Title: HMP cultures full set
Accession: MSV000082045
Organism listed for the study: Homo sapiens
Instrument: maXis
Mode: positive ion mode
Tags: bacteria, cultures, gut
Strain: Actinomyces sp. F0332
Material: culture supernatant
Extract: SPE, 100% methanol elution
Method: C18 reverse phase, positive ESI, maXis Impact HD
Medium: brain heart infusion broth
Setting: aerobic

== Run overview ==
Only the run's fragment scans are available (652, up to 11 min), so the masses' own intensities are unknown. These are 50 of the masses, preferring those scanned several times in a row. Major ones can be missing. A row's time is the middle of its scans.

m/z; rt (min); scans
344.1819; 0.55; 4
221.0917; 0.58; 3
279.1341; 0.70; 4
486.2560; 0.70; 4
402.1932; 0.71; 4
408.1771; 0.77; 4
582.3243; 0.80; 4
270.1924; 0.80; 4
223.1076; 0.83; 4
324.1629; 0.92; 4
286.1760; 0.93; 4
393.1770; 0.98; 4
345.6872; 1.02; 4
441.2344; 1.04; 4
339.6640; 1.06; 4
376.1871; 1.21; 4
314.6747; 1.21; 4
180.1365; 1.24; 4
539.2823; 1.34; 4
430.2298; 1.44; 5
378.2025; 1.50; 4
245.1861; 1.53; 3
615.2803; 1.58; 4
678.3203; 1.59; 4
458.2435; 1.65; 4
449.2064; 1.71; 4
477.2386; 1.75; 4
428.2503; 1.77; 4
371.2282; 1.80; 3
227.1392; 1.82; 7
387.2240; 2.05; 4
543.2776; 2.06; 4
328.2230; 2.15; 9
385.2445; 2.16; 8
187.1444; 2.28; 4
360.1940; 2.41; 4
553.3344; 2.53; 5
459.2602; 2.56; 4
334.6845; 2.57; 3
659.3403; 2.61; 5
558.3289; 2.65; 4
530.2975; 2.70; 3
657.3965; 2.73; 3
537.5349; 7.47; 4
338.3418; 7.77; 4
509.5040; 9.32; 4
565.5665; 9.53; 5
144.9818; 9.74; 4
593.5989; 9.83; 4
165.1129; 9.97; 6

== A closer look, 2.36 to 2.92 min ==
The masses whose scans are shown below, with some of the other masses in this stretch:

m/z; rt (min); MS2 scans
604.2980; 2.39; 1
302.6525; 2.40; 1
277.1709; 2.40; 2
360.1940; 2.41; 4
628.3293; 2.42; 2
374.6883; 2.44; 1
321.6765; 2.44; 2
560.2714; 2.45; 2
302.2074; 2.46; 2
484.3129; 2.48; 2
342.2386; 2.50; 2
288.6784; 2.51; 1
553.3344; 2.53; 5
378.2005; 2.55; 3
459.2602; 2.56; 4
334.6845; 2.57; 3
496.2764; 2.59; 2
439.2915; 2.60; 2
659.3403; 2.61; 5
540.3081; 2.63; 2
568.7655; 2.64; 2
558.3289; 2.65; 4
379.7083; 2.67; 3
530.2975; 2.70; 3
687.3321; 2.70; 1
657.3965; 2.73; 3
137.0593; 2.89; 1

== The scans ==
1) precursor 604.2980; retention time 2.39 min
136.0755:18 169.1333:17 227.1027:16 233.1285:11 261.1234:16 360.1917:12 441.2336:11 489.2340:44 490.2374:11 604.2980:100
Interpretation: [M+H]+ of C29H41N5O9; probably beta-casochemotide-1, CC(C)C(NC(=O)C1CCCN1C(=O)C(N)Cc1ccc(O)cc1)C(=O)NC(CCC(=O)O)C(=O)N1CCCC1C(=O)O or a near isomer.
Peak assignments: 604.2980 = C29H42N5O9+ precursor; 489.2340 = C24H33N4O7+ (C5H9NO2 lost); 441.2336 = C20H33N4O7+ (C9H9NO2 lost); 360.1917 = C19H26N3O4+; 261.1234 = C14H17N2O3+; 233.1285 = C13H17N2O2+; 227.1027 = C10H15N2O4+; 169.1333 = C9H17N2O+; 136.0755 = C8H10NO+

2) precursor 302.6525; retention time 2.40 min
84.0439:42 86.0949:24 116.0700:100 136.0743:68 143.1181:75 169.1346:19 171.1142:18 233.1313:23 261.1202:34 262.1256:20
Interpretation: By mass alone: 84.0439 C4H6NO+. Commonly read as 84.0439 (glutamate or glutamine fragment), though other structures fit.

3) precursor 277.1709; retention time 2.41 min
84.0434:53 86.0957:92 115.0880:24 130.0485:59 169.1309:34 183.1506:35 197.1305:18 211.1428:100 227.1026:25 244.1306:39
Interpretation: By mass alone: 86.0957 C5H12N+. Commonly read as 86.0957 (leucine or isoleucine immonium), though other structures fit.

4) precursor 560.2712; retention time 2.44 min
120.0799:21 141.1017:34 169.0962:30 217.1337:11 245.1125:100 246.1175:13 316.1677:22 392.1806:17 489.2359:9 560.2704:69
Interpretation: [M+H]+ of C27H37N5O8; probably CC(N)C(=O)N1CCCC1C(=O)NC(Cc1ccccc1)C(=O)N1CCCC1C(=O)NC(CCC(=O)O)C(=O)O or a near isomer.
Peak assignments: 560.2704 = C27H38N5O8+ precursor; 392.1806 = C19H26N3O6+ (C8H12N2O2 lost); 316.1677 = C22H22NO+; 245.1125 = C10H17N2O5+; 217.1337 = C13H17N2O+; 169.0962 = C8H13N2O2+; 141.1017 = C7H13N2O+; 120.0799 = C8H10N+

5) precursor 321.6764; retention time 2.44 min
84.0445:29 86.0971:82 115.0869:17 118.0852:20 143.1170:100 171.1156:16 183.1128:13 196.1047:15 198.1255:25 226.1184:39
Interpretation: By mass alone: 118.0852 C5H12NO2+, 115.0869 C5H11N2O+, 86.0971 C5H12N+, 84.0445 C4H6NO+. Commonly read as 86.0971 (leucine or isoleucine immonium), 84.0445 (glutamate or glutamine fragment), though other structures fit.

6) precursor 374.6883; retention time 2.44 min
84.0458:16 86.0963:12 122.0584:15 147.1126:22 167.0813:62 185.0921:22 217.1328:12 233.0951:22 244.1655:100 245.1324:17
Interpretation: By mass alone: 86.0963 C5H12N+.

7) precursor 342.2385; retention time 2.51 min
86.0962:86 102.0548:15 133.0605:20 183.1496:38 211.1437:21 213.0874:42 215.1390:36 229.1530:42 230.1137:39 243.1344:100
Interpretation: [M+H]+ of C17H31N3O4; probably diprotin A, CCC(C)C(N)C(=O)N1CCCC1C(=O)NC(C(=O)O)C(C)CC or a near isomer.
Peak assignments: 243.1344 = C11H19N2O4+ (C6H13N lost); 230.1137 = C9H16N3O4+ (C8H16 lost); 229.1530 = C11H21N2O3+ (C6H11NO lost); 215.1390 = C10H19N2O3+ (C7H13NO lost); 213.0874 = C9H13N2O4+ (C8H19N lost); 211.1437 = C11H19N2O2+ (C6H13NO2 lost); 183.1496 = C10H19N2O+ (C7H13NO3 lost); 133.0605 = C4H9N2O3+; 102.0548 = C4H8NO2+; 86.0962 = C5H12N+

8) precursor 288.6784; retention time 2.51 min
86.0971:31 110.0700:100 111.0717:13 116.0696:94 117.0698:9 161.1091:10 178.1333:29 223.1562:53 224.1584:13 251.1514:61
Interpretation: By mass alone: 86.0971 C5H12N+. Commonly read as 86.0971 (leucine or isoleucine immonium), though other structures fit.

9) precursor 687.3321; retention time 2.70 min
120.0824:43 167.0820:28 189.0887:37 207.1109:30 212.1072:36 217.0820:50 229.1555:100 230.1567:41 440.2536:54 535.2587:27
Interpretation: Formula only (level 4): C35H40F2N10O3, [M+H]+.
Peak assignments: 120.0824 = C5H11FNO+

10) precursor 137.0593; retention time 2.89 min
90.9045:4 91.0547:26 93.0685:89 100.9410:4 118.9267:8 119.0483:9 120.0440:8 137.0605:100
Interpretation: Composition C8H9O2+; not identified further.
Peak assignments: 137.0605 = C8H9O2+ precursor; 119.0483 = C8H7O+ (H2O lost); 93.0685 = C7H9+ (CO2 lost); 91.0547 = C7H7+ (CH2O2 lost)

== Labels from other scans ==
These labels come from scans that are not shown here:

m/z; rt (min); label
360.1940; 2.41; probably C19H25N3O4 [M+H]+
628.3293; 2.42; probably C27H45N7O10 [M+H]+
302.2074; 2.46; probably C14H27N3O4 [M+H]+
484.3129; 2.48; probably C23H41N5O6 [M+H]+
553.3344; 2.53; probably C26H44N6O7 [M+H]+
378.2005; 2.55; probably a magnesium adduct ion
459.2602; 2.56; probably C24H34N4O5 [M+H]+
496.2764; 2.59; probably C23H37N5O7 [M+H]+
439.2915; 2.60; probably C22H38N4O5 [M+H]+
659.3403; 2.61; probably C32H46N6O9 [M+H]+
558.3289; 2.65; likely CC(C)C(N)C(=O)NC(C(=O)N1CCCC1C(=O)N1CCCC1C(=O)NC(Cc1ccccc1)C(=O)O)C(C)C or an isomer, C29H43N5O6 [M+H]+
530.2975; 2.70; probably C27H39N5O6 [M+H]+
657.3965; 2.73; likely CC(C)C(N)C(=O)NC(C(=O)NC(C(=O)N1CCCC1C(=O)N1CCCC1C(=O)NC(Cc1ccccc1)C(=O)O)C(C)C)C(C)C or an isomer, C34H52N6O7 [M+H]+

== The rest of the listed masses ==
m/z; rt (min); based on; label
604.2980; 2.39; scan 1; likely beta-casochemotide-1 or an isomer, C29H41N5O9 [M+H]+
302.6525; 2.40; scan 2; not assigned
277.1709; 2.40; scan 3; not assigned
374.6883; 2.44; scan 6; not assigned
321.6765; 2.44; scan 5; not assigned
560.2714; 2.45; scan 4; likely CC(N)C(=O)N1CCCC1C(=O)NC(Cc1ccccc1)C(=O)N1CCCC1C(=O)NC(CCC(=O)O)C(=O)O or an isomer, C27H37N5O8 [M+H]+
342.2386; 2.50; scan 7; likely diprotin A or an isomer, C17H31N3O4 [M+H]+
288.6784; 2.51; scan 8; not assigned
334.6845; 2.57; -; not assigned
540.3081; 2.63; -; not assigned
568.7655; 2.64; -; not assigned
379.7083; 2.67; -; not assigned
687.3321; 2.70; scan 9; probably C35H40F2N10O3 [M+H]+
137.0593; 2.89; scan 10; C8H9O2+